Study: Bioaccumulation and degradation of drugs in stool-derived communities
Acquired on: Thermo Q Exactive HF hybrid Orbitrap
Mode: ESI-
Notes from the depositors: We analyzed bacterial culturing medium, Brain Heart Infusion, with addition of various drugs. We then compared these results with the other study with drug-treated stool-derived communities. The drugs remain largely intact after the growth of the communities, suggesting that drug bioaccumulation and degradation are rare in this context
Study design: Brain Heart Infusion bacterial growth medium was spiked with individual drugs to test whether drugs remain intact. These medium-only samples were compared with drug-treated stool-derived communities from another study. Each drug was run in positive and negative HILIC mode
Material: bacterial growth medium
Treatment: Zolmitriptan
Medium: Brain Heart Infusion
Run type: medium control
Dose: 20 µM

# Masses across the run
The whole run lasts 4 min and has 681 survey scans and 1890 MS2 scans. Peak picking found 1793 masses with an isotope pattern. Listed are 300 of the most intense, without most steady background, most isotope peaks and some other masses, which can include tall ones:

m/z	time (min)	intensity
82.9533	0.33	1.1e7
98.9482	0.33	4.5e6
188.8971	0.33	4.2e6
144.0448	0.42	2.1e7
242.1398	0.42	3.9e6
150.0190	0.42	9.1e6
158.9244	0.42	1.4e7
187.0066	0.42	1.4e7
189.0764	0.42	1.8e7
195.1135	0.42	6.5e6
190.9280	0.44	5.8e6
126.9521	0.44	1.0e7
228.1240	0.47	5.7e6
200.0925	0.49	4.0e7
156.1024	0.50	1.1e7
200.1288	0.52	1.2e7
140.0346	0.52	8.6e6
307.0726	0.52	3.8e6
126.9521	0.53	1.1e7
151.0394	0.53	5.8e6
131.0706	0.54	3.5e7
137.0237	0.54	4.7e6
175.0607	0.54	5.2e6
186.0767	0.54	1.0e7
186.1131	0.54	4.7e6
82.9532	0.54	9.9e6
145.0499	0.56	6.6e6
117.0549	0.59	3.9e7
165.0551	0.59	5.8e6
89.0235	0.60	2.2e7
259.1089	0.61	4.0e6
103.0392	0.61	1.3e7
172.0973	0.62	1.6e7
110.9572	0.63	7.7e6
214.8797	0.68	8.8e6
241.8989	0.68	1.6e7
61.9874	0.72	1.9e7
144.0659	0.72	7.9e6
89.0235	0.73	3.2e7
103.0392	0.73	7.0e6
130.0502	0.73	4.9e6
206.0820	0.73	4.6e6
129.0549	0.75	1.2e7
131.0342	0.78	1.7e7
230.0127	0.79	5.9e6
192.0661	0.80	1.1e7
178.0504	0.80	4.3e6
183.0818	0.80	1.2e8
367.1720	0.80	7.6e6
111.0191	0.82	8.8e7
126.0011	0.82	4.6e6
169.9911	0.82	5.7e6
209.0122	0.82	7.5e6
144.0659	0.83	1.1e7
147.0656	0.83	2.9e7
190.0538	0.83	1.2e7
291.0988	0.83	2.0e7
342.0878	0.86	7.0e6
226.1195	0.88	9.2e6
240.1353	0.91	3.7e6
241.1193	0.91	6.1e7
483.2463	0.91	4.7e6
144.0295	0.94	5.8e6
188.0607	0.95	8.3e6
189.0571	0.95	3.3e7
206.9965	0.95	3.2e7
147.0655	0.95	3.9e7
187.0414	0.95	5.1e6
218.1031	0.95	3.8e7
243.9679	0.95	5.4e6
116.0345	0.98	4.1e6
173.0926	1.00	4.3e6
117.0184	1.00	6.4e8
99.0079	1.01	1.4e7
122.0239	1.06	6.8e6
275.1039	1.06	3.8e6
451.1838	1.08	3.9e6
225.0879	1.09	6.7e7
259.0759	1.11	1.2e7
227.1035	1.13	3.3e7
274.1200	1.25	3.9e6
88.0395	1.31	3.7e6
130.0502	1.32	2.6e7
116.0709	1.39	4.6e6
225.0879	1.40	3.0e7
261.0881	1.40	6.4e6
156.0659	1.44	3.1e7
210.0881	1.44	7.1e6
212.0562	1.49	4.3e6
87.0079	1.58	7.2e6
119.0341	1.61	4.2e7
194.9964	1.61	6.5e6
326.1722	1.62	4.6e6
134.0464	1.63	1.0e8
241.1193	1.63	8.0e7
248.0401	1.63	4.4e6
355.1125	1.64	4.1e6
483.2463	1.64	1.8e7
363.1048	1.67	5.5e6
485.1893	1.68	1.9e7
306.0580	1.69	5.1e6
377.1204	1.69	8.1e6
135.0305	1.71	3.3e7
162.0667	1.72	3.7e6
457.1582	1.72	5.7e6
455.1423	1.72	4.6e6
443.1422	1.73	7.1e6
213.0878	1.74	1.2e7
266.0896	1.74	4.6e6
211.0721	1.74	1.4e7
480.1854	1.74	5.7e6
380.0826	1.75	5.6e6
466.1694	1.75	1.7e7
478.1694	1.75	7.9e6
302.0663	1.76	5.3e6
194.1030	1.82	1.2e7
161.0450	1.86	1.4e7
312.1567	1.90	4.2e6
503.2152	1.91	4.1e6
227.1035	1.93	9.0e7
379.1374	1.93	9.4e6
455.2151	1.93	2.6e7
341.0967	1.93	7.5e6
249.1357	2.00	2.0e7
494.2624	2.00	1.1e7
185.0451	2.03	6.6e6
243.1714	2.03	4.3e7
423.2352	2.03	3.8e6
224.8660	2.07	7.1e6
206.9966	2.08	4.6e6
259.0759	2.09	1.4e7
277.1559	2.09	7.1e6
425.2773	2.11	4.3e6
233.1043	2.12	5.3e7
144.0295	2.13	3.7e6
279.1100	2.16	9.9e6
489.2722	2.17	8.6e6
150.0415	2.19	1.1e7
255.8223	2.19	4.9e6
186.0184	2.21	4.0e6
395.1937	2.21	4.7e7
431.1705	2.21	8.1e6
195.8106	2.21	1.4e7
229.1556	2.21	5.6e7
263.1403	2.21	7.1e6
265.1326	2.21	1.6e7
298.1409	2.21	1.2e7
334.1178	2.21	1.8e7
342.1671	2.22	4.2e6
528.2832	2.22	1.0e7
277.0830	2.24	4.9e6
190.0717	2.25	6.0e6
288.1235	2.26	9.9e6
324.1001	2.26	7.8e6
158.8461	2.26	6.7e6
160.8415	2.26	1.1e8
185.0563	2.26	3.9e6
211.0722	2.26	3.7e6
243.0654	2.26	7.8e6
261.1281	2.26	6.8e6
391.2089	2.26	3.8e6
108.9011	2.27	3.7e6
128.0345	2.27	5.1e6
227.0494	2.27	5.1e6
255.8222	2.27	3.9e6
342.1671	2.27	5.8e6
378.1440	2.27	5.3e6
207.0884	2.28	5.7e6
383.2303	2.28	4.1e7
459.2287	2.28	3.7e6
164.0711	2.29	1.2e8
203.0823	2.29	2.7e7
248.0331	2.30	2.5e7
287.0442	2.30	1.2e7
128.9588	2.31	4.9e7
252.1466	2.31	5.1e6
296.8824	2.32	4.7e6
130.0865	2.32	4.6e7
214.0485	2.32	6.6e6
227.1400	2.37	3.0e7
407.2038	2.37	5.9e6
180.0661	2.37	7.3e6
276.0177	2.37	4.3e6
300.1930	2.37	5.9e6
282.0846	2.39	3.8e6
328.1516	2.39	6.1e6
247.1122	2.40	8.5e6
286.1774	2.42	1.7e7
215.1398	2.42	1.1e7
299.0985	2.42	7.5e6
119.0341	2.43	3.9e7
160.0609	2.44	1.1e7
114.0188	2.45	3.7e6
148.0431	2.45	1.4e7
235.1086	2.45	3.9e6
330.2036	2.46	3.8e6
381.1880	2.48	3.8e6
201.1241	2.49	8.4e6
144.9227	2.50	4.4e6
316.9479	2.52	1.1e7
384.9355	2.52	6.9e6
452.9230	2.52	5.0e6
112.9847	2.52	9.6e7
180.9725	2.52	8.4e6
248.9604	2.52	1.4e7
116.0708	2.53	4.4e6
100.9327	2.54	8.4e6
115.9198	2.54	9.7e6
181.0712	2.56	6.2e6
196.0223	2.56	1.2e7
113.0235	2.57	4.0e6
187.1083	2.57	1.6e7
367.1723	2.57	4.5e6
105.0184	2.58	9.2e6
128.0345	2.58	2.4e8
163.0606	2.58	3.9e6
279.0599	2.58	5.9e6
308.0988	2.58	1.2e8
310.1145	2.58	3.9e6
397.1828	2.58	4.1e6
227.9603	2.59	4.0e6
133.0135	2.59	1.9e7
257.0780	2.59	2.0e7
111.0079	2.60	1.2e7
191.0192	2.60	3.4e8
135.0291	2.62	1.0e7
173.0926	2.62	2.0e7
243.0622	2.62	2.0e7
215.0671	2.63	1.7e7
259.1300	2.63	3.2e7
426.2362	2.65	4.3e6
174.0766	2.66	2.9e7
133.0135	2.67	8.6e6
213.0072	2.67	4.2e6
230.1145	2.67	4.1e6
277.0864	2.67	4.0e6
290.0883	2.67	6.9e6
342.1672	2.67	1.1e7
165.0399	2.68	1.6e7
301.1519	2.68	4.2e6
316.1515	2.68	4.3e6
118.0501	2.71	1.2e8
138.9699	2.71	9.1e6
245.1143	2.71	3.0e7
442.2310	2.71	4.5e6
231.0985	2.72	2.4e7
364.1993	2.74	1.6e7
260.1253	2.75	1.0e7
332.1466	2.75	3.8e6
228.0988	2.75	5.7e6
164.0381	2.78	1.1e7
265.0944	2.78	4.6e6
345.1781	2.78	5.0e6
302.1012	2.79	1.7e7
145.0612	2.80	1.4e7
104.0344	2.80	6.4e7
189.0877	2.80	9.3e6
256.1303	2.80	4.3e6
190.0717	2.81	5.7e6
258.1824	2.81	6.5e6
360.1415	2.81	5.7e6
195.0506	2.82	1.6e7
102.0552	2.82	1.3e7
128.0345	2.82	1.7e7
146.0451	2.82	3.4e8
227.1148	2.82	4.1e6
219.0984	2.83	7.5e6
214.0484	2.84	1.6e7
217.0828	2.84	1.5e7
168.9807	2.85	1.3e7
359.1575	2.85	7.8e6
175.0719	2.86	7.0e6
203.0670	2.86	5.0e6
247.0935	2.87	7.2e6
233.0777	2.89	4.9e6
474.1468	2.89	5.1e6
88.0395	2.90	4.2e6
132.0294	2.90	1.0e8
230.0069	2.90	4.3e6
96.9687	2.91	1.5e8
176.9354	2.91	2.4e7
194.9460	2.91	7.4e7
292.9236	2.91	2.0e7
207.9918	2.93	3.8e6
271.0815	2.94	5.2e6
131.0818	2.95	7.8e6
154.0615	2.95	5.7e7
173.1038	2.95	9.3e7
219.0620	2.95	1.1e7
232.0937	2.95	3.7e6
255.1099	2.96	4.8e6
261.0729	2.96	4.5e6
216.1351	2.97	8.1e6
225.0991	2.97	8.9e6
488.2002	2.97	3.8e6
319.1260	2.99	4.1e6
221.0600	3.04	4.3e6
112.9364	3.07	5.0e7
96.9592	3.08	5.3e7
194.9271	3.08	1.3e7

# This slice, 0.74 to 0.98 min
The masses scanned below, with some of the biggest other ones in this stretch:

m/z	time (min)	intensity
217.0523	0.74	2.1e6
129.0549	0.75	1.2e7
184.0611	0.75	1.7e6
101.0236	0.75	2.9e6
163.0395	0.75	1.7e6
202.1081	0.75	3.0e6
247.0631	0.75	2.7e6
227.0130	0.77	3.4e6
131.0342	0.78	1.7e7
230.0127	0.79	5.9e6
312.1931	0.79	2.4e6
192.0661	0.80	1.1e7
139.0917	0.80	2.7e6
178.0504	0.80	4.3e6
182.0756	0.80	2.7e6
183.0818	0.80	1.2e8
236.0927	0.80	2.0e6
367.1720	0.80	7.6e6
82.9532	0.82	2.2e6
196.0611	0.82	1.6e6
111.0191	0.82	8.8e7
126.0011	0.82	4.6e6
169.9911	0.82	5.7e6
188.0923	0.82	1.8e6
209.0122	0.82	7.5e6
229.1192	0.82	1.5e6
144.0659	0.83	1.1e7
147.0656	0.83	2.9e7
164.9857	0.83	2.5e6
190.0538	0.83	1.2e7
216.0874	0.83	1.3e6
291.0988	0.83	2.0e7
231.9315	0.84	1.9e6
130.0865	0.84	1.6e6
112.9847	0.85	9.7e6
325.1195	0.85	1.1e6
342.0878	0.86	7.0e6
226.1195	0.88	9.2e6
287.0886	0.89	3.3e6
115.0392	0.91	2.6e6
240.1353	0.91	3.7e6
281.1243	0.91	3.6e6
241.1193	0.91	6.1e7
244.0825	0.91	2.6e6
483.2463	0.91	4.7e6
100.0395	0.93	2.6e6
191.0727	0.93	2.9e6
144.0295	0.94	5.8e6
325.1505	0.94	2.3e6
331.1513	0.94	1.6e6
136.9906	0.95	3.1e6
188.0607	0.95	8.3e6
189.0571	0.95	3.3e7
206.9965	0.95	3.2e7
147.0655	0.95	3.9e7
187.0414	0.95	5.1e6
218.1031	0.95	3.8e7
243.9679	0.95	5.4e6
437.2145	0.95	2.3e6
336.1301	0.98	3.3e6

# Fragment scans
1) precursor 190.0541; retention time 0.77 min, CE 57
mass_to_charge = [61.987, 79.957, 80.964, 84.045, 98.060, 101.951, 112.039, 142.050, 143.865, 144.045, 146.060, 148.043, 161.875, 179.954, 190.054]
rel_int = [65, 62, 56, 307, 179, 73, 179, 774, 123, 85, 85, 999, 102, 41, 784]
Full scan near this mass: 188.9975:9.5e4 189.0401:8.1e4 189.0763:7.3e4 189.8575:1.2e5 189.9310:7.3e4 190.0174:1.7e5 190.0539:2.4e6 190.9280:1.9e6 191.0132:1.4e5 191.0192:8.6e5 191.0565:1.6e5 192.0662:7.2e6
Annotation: N-acetyl-dl-methionine, C7H13NO3S, [M-H]-, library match (level 2). SMILES CSCCC(N=C(C)O)C(=O)O.
Peak formulas, by exact mass:
- 190.054 = C7H12NO3S- (precursor)
- 148.043 = C5H10NO2S- (loss of C2H2O)
- 142.050 = C6H8NO3- (loss of CH4S)
- 112.039 = C5H6NO2- (loss of C2H6OS)
- 98.060 = C5H8NO- (loss of C2H4O2S)
- 84.045 = C4H6NO-

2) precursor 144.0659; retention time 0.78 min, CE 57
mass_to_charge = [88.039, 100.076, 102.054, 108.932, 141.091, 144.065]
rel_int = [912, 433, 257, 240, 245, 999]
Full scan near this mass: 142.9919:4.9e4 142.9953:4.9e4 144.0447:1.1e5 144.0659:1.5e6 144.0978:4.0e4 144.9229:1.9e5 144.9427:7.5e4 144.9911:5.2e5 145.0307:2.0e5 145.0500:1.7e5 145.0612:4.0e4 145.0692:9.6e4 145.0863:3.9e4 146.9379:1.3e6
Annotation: Ion C6H10NO3-, likely [M-H]- of C6H11NO3; structure open. (p = 0.80).
Peak formulas, by exact mass:
- 144.065 = C6H10NO3- (precursor)
- 102.054 = C4H8NO2- (loss of C2H2O)
- 100.076 = C5H10NO- (loss of CO2)
- 88.039 = C3H6NO2- (loss of C3H4O)
Candidates for C6H11NO3 [M-H]-, with the chance of each:
- 4-acetamidobutanoate, CC(=O)NCCCC(=O)O, p=36%
- 2-acetamidobutanoic acid, CCC(NC(C)=O)C(=O)O, p=11%
- 3,4-dihydroxy-3,5-dimethylpyrrolidin-2-one, CC1NC(=O)C(C)(O)C1O, p=5%
- not listed, p=48%

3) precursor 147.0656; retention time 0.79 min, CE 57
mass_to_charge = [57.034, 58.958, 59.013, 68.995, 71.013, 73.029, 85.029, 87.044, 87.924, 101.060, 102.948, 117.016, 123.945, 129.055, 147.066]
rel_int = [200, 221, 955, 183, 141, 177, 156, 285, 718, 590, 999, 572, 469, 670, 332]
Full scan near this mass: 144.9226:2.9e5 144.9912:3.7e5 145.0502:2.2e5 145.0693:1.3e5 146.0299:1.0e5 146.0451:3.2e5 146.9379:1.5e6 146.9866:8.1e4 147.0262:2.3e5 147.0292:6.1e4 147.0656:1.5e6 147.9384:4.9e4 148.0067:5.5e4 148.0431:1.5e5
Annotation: Composition C6H11O4-; not identified further. (p = 0.99) The spectrum may be mixed.
Peak formulas, by exact mass:
- 147.066 = C6H11O4- (precursor)
- 129.055 = C6H9O3- (loss of H2O)
- 101.060 = C5H9O2- (loss of CH2O2)
- 87.044 = C4H7O2- (loss of C2H4O2)
- 85.029 = C4H5O2- (loss of C2H6O2)
- 73.029 = C3H5O2- (loss of C3H6O2)
- 71.013 = C3H3O2- (loss of C3H8O2)
- 59.013 = C2H3O2- (loss of C4H8O2)
- 57.034 = C3H5O- (loss of C3H6O3)

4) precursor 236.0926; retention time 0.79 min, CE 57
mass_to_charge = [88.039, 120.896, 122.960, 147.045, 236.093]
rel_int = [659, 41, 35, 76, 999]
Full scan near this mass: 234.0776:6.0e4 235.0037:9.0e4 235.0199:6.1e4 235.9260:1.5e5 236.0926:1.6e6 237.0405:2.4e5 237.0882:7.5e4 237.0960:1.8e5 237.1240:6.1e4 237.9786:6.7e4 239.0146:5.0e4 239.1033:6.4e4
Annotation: Ion C12H14NO4-, likely [M-H]- of C12H15NO4; structure open. (p = 0.88).
Peak formulas, by exact mass:
- 236.093 = C12H14NO4- (precursor)
- 147.045 = C9H7O2- (loss of C3H7NO2)
- 88.039 = C3H6NO2-
Candidates for C12H15NO4 [M-H]-, with the chance of each:
- N-lactoyl-phenylalanine, CC(O)C(=O)NC(Cc1ccccc1)C(=O)O, p=42%
- 2-[(2-methoxyacetyl)amino]-3-phenylpropanoic acid, COCC(=O)NC(Cc1ccccc1)C(=O)O, p=10%
- 1-carboxyethylphenylalanine, CC(NC(Cc1ccccc1)C(=O)O)C(=O)O, p=5%
- not listed, p=43%

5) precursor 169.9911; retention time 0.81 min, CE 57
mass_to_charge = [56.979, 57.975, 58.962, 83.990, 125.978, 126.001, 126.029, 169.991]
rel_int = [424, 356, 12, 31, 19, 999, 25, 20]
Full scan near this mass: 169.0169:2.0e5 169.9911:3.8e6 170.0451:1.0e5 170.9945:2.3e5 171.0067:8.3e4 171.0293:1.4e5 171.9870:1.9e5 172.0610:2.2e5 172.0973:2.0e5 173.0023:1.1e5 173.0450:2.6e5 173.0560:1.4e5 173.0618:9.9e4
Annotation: Ion C6H4NO3S-, likely [M-H]- of C6H5NO3S; structure open. (p = 0.99).
Peak formulas, by exact mass:
- 169.991 = C6H4NO3S- (precursor)
- 126.001 = C5H4NOS- (loss of CO2)
- 57.975 = CNS-
- 56.979 = C2HS-
Candidates for C6H5NO3S [M-H]-, with the chance of each:
- 2-acetyl-1,3-thiazole-4-carboxylic acid, CC(=O)c1nc(C(=O)O)cs1, p=23%
- 5-acetyl-1,3-thiazole-2-carboxylic acid, CC(=O)c1cnc(C(=O)O)s1, p=4%
- 2-acetyl-1,3-thiazole-5-carboxylic acid, CC(=O)c1ncc(C(=O)O)s1, p=3%
- not listed, p=70%

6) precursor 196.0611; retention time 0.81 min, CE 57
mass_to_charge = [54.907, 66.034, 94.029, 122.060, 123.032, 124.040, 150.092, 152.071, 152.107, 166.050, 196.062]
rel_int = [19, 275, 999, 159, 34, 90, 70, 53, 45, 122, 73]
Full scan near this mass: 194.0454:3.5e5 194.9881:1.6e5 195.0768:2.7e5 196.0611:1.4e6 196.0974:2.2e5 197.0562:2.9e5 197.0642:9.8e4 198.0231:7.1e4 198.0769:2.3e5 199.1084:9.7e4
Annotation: Ion C9H10NO4-, likely [M-H]- of C9H11NO4; structure open. (p = 0.96).
Peak formulas, by exact mass:
- 196.062 = C9H10NO4- (precursor)
- 166.050 = C8H8NO3- (loss of CH2O)
- 152.071 = C8H10NO2- (loss of CO2)
- 124.040 = C6H6NO2- (loss of C3H4O2)
- 122.060 = C7H8NO- (loss of C2H2O3)
- 94.029 = C5H4NO-
- 66.034 = C4H4N-
Candidates for C9H11NO4 [M-H]-, with the chance of each:
- alapyridaine, CC(C(=O)[O-])[n+]1cc(O)ccc1CO, p=6%
- 2-[2-formyl-5-(hydroxymethyl)pyrrol-1-yl]propanoic acid, CC(C(=O)O)n1c(C=O)ccc1CO (in silico), p=3%
- CCn1cc(C(=O)O)c(=O)cc1CO (in silico), p=3%
- not listed, p=88%

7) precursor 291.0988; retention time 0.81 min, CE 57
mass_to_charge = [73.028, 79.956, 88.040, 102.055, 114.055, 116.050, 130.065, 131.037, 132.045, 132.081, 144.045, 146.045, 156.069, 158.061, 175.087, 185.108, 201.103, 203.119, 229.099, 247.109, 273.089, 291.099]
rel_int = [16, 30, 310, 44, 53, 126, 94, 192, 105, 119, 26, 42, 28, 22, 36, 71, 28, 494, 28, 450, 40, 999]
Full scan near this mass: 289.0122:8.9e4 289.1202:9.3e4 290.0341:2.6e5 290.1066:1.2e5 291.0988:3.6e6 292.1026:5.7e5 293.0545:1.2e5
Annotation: Tentative composition C14H15N2O5-. (p = 0.56).
Peak formulas, by exact mass:
- 291.099 = C14H15N2O5- (precursor)
- 273.089 = C14H13N2O4- (loss of H2O)
- 247.109 = C13H15N2O3- (loss of CO2)
- 229.099 = C13H13N2O2- (loss of CH2O3)
- 203.119 = C12H15N2O- (loss of C2O4)
- 201.103 = C12H13N2O- (loss of C2H2O4)
- 185.108 = C12H13N2-
- 175.087 = C10H11N2O-
- 158.061 = C10H8NO-
- 146.045 = C5H8NO4-
- 144.045 = C9H6NO-
- 132.081 = C9H10N-
- 132.045 = C8H6NO-
- 130.065 = C9H8N-
- 116.050 = C8H6N-
- 114.055 = C5H8NO2-
- 102.055 = C4H8NO2-
- 88.040 = C3H6NO2-

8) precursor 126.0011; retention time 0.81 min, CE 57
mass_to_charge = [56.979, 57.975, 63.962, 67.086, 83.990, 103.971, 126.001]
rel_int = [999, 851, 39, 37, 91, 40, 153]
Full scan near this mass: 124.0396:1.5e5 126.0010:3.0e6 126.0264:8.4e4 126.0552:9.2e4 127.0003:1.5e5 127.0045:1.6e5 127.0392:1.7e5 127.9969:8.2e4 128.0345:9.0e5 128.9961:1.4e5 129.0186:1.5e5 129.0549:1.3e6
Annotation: Elutes with scan 5, which has this ion among its fragments, so it may be a piece broken off in the ion source. Going by this scan only: Composition C5H4NOS-; not identified further. (p = 1.00).
Peak formulas, by exact mass:
- 126.001 = C5H4NOS- (precursor)
- 83.990 = C3H2NS- (loss of C2H2O)
- 57.975 = CNS- (loss of C4H4O)
- 56.979 = C2HS- (loss of C3H3NO)

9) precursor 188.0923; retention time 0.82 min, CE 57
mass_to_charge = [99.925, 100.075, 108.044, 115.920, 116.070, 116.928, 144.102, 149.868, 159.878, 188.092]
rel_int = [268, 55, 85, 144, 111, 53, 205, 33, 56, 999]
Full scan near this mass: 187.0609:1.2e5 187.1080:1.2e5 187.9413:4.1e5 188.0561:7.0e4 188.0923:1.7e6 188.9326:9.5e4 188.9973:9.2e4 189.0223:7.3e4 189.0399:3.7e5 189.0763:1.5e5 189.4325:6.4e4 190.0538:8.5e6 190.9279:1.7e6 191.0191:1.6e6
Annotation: Ion C8H14NO4-, likely [M-H]- of C8H15NO4; structure open.

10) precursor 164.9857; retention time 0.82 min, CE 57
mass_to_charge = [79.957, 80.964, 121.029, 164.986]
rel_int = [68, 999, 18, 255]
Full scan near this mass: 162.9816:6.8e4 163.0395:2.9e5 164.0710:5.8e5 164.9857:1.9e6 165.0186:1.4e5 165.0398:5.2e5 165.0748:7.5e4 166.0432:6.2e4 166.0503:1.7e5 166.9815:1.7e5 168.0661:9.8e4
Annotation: Ion C4H5O5S-, likely [M-H]- of C4H6O5S; structure open. (p = 0.99).
Peak formulas, by exact mass:
- 164.986 = C4H5O5S- (precursor)
- 80.964 = HO3S- (loss of C4H4O2)
Candidates for C4H6O5S [M-H]-, with the chance of each:
- 5-oxooxolane-3-sulfonic acid, O=C1CC(S(=O)(=O)O)CO1, p=20%
- 5-oxooxolane-2-sulfonic acid, O=C1CCC(S(=O)(=O)O)O1, p=10%
- 2-oxooxolane-3-sulfonic acid, O=C1OCCC1S(=O)(=O)O, p=4%
- not listed, p=66%

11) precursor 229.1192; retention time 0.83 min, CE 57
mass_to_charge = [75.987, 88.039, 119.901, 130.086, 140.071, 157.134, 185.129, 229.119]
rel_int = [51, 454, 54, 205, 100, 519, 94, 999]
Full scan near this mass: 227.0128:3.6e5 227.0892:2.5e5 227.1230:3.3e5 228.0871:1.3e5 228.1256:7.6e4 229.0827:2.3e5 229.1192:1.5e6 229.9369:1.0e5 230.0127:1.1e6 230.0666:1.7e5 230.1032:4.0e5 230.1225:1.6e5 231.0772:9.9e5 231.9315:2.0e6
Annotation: Ion C10H17N2O4-, likely [M-H]- of C10H18N2O4; structure open. (p = 1.00).
Peak formulas, by exact mass:
- 229.119 = C10H17N2O4- (precursor)
- 185.129 = C9H17N2O2- (loss of CO2)
- 157.134 = C8H17N2O- (loss of C2O3)
- 140.071 = C7H10NO2- (loss of C3H7NO2)
- 130.086 = C6H12NO2- (loss of C4H5NO2)
- 88.039 = C3H6NO2-

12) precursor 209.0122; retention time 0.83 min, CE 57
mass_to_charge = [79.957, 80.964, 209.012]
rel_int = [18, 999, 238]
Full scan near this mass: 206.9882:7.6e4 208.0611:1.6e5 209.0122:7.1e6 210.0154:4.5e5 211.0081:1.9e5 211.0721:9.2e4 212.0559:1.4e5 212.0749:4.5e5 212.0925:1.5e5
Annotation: Ion C6H9O6S-, likely [M-H]- of C6H10O6S; structure open. (p = 1.00).
Peak formulas, by exact mass:
- 209.012 = C6H9O6S- (precursor)
- 80.964 = HO3S-

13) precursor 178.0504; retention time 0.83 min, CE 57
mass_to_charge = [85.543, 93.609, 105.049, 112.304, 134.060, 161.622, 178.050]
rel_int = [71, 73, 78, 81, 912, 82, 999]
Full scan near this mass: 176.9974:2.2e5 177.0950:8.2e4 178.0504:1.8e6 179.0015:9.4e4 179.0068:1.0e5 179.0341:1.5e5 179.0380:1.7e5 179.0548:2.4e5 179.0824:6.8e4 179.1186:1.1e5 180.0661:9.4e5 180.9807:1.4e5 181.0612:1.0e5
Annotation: Ion C9H8NO3-, likely [M-H]- of C9H9NO3; structure open. This scan alone may not settle the call. (p = 0.91).
Peak formulas, by exact mass:
- 178.050 = C9H8NO3- (precursor)
- 134.060 = C8H8NO- (loss of CO2)
Candidates for C9H9NO3 [M-H]-, with the chance of each:
- 4-Acetamidobenzoic acid, CC(=O)Nc1ccc(C(=O)O)cc1, p=32%
- Hippuric acid, O=C(O)CNC(=O)c1ccccc1, p=5%
- not listed, p=63%

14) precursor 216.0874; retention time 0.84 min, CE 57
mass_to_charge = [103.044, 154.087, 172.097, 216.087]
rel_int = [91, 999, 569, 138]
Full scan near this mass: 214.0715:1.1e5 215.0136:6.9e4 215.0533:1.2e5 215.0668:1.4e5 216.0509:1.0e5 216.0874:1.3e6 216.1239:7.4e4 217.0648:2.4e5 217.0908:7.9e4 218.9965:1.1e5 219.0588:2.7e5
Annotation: Tentative composition C9H14NO5-. (p = 0.89).
Peak formulas, by exact mass:
- 216.087 = C9H14NO5- (precursor)
- 172.097 = C8H14NO3- (loss of CO2)
- 154.087 = C8H12NO2- (loss of CH2O3)
Candidates for C9H15NO5 [M-H]-, with the chance of each:
- CJ-15, CC(C)(CO)C(O)C(=O)NC=CC(=O)O, p=28%
- 2-(7-hydroxyazepan-2-yl)propanedioic acid, O=C(O)C(C(=O)O)C1CCCCC(O)N1, p=12%
- 6-amino-3,3-dimethyl-2-oxoheptanedioic acid, CC(C)(CCC(N)C(=O)O)C(=O)C(=O)O, p=5%
- not listed, p=55%

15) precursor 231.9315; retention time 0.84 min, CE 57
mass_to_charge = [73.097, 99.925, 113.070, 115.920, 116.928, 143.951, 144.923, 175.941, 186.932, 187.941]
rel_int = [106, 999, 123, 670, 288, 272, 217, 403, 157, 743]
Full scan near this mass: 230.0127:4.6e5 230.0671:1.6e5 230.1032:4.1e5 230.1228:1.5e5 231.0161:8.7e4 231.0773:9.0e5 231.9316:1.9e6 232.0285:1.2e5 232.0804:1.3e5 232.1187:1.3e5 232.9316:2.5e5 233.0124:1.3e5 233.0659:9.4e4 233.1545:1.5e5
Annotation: Reads as inorganic or metal-containing ion. (p = 0.80)

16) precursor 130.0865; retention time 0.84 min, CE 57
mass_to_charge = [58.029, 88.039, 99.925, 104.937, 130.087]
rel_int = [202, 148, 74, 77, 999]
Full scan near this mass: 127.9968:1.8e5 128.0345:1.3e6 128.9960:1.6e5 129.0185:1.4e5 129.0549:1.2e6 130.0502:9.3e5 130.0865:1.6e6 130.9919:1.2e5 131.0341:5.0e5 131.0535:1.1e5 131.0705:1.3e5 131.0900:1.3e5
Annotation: Composition C6H12NO2-; not identified further. (p = 0.93).
Peak formulas, by exact mass:
- 130.087 = C6H12NO2- (precursor)
- 88.039 = C3H6NO2- (loss of C3H6)
- 58.029 = C2H4NO- (loss of C4H8O)

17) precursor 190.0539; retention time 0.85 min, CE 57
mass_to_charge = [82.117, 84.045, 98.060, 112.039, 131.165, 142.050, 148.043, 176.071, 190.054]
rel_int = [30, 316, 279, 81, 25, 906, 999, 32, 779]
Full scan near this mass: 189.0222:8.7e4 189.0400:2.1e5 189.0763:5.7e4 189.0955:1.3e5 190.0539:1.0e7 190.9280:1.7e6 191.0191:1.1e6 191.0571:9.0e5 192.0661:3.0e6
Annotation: N-acetyl-dl-methionine, C7H13NO3S, [M-H]-, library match (level 2). SMILES CSCCC(N=C(C)O)C(=O)O.
Peak formulas, by exact mass:
- 190.054 = C7H12NO3S- (precursor)
- 148.043 = C5H10NO2S- (loss of C2H2O)
- 142.050 = C6H8NO3- (loss of CH4S)
- 112.039 = C5H6NO2- (loss of C2H6OS)
- 98.060 = C5H8NO- (loss of C2H4O2S)
- 84.045 = C4H6NO-

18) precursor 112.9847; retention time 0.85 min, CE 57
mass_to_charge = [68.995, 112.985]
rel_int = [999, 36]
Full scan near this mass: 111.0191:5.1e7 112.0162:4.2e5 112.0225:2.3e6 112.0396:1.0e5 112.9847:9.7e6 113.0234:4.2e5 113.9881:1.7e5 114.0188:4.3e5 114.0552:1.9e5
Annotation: Likely Trifluoroacetic acid, O=C(O)C(F)(F)F (C2HF3O2, [M-H]-). This scan alone may not settle the call. (p = 0.77).
Peak formulas, by exact mass:
- 112.985 = C2F3O2- (precursor)
- 68.995 = CF3- (loss of CO2)
Candidates for C2HF3O2 [M-H]-, with the chance of each:
- Trifluoroacetic acid, O=C(O)C(F)(F)F, p=77%
- not listed, p=23%

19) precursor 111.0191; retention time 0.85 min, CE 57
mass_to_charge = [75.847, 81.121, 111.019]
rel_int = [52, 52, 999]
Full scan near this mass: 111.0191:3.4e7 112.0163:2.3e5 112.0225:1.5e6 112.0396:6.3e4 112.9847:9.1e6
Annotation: Tentative composition C4H3N2O2-. This scan alone may not settle the call.

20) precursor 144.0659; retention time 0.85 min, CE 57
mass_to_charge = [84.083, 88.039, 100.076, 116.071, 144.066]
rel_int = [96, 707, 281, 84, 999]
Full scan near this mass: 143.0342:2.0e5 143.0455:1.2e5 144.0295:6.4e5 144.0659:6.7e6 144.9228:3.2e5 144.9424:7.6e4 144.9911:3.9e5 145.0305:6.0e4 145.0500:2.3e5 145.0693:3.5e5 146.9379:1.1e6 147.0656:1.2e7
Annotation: Ion C6H10NO3-, likely [M-H]- of C6H11NO3; structure open. (p = 0.87).
Peak formulas, by exact mass:
- 144.066 = C6H10NO3- (precursor)
- 116.071 = C5H10NO2- (loss of CO)
- 100.076 = C5H10NO- (loss of CO2)
- 88.039 = C3H6NO2- (loss of C3H4O)
Candidates for C6H11NO3 [M-H]-, with the chance of each:
- N-Propionylalanine, CCC(=O)NC(C)C(=O)O, p=14%
- 3,4-dihydroxy-3,5-dimethylpyrrolidin-2-one, CC1NC(=O)C(C)(O)C1O, p=5%
- not listed, p=81%

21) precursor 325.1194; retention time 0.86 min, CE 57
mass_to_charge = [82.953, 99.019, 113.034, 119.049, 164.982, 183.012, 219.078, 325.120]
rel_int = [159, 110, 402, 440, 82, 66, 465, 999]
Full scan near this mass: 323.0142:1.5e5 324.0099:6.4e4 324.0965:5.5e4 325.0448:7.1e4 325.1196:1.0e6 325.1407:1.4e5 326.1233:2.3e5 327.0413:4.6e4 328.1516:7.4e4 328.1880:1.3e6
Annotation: Likely O=C1NC(Cc2ccc(O)cc2)C(=O)NC1Cc1ccc(O)cc1 or a close isomer (C18H18N2O4, [M-H]-). (p = 0.81).
Peak formulas, by exact mass:
- 325.120 = C18H17N2O4- (precursor)
- 219.078 = C11H11N2O3-
- 119.049 = C8H7O-
- 113.034 = C4H5N2O2-
- 99.019 = C3H3N2O2-

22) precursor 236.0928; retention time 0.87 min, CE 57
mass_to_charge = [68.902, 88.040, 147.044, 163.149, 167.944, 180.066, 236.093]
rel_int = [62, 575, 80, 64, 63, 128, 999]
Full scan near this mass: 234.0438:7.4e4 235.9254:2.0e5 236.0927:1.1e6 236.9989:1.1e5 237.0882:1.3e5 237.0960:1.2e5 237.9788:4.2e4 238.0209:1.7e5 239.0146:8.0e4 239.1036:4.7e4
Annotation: Ion C12H14NO4-, likely [M-H]- of C12H15NO4; structure open. (p = 0.97).
Peak formulas, by exact mass:
- 236.093 = C12H14NO4- (precursor)
- 180.066 = C9H10NO3- (loss of C3H4O)
- 147.044 = C9H7O2- (loss of C3H7NO2)
- 88.040 = C3H6NO2-

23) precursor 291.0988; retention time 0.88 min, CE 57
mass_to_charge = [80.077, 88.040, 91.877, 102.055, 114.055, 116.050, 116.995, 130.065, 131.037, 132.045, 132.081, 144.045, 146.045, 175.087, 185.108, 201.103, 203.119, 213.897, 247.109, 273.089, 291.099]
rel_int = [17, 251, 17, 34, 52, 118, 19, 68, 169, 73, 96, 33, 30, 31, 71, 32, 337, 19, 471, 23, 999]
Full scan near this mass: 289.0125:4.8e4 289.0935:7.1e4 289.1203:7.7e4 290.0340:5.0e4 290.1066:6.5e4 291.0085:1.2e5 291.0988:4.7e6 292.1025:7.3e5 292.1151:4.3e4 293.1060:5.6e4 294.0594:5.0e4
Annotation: Tentative composition C14H15N2O5-. (p = 0.56).
Peak formulas, by exact mass:
- 291.099 = C14H15N2O5- (precursor)
- 273.089 = C14H13N2O4- (loss of H2O)
- 247.109 = C13H15N2O3- (loss of CO2)
- 203.119 = C12H15N2O- (loss of C2O4)
- 201.103 = C12H13N2O- (loss of C2H2O4)
- 185.108 = C12H13N2-
- 175.087 = C10H11N2O-
- 146.045 = C5H8NO4-
- 144.045 = C9H6NO-
- 132.081 = C9H10N-
- 132.045 = C8H6NO-
- 130.065 = C9H8N-
- 116.995 = C2HN2O4-
- 116.050 = C8H6N-
- 114.055 = C5H8NO2-
- 102.055 = C4H8NO2-
- 88.040 = C3H6NO2-

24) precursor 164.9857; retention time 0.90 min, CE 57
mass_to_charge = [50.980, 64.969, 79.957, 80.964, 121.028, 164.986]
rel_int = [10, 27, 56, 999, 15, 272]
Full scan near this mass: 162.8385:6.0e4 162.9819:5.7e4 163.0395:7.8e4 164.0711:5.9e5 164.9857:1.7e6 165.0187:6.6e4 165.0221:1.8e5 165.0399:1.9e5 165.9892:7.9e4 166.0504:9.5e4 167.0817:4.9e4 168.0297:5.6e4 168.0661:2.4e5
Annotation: Ion C4H5O5S-, likely [M-H]- of C4H6O5S; structure open. (p = 0.99).
Peak formulas, by exact mass:
- 164.986 = C4H5O5S- (precursor)
- 80.964 = HO3S- (loss of C4H4O2)
Candidates for C4H6O5S [M-H]-, with the chance of each:
- 5-oxooxolane-3-sulfonic acid, O=C1CC(S(=O)(=O)O)CO1, p=20%
- 5-oxooxolane-2-sulfonic acid, O=C1CCC(S(=O)(=O)O)O1, p=10%
- 2-oxooxolane-3-sulfonic acid, O=C1OCCC1S(=O)(=O)O, p=4%
- not listed, p=66%

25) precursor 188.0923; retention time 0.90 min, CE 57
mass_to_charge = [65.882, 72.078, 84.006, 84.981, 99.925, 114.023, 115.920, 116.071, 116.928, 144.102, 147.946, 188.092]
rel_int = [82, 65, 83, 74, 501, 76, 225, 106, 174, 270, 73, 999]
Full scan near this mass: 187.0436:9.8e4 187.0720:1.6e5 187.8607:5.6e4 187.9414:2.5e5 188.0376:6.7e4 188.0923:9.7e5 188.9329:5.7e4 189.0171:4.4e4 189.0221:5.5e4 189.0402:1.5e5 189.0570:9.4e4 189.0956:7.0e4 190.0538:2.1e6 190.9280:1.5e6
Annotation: Tentative composition C8H14NO4-. This scan alone may not settle the call.

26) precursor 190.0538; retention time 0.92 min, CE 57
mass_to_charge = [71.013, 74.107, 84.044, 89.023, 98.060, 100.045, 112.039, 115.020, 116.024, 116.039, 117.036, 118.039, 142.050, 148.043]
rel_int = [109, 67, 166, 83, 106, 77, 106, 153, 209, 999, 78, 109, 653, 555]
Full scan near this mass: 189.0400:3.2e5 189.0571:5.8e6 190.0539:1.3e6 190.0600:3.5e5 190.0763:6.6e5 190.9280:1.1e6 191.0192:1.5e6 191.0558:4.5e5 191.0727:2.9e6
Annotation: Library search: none. Formula: undetermined. Mass differences fit C2H2O to 148.043, CH4S to 142.050.

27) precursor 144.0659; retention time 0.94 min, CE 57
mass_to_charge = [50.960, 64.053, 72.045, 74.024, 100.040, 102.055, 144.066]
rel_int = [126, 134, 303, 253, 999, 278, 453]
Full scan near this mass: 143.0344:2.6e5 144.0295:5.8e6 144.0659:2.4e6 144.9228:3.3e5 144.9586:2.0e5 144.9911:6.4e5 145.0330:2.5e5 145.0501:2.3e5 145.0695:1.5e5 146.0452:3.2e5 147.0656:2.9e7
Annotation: Ion C6H10NO3-, likely [M-H]- of C6H11NO3; structure open. (p = 0.97).
Peak formulas, by exact mass:
- 144.066 = C6H10NO3- (precursor)
- 102.055 = C4H8NO2- (loss of C2H2O)
- 100.040 = C4H6NO2- (loss of C2H4O)
- 74.024 = C2H4NO2- (loss of C4H6O)
- 72.045 = C3H6NO- (loss of C3H4O2)

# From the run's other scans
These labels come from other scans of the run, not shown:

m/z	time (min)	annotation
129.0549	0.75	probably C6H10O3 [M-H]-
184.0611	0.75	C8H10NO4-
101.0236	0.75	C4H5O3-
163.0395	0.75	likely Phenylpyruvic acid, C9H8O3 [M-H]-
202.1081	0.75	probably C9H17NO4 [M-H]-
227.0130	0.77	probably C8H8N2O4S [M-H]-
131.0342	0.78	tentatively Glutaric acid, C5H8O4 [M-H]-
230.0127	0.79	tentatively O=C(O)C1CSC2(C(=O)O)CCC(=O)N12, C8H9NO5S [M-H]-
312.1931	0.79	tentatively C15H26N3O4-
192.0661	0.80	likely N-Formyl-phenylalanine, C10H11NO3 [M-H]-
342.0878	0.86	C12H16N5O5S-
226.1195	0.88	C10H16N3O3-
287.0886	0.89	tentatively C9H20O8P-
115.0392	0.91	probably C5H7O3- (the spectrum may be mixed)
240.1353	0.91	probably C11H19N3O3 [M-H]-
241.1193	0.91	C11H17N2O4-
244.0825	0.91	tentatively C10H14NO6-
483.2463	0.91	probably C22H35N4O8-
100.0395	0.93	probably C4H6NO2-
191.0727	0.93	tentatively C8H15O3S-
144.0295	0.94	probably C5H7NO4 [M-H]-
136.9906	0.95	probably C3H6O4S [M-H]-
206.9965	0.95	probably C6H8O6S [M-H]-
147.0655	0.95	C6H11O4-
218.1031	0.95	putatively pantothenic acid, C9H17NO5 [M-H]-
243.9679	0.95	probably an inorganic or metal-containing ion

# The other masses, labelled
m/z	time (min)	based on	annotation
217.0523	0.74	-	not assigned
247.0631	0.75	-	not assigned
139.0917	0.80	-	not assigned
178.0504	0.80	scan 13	probably C9H9NO3 [M-H]-
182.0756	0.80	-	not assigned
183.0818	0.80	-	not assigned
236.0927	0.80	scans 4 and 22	probably C12H15NO4 [M-H]-
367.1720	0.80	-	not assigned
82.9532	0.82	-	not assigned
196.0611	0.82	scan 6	probably C9H11NO4 [M-H]-
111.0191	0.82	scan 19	tentatively C4H3N2O2-
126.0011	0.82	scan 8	C5H4NOS-
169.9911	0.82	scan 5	probably C6H5NO3S [M-H]-
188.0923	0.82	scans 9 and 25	probably C8H15NO4 [M-H]-
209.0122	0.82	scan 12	probably C6H10O6S [M-H]-
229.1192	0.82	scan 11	probably C10H18N2O4 [M-H]-
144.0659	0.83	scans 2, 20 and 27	probably C6H11NO3 [M-H]-
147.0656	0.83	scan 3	C6H11O4- (the spectrum may be mixed)
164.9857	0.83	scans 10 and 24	probably C4H6O5S [M-H]-
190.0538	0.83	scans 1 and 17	putatively N-acetyl-dl-methionine, C7H13NO3S [M-H]-
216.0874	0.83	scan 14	tentatively C9H14NO5-
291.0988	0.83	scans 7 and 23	tentatively C14H15N2O5-
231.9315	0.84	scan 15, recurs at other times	probably an inorganic or metal-containing ion (perhaps background, or a peak's tail)
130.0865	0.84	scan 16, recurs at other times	C6H12NO2- (perhaps background, or a peak's tail)
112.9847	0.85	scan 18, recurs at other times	likely Trifluoroacetic acid, C2HF3O2 [M-H]-, usually a lab contaminant (perhaps background, or a peak's tail)
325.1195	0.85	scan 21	likely O=C1NC(Cc2ccc(O)cc2)C(=O)NC1Cc1ccc(O)cc1 or an isomer, C18H18N2O4 [M-H]-
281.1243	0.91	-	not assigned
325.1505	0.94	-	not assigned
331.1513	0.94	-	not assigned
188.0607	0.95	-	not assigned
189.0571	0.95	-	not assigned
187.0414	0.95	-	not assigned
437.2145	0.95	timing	probably [2M-H]- of the molecule that gives 218.1031 (putatively pantothenic acid)
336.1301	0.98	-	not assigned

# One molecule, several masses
- At 0.95 min, 2 masses probably come from one molecule, putatively pantothenic acid (C9H17NO5): 218.1031 [M-H]- and 437.2145 [2M-H]-.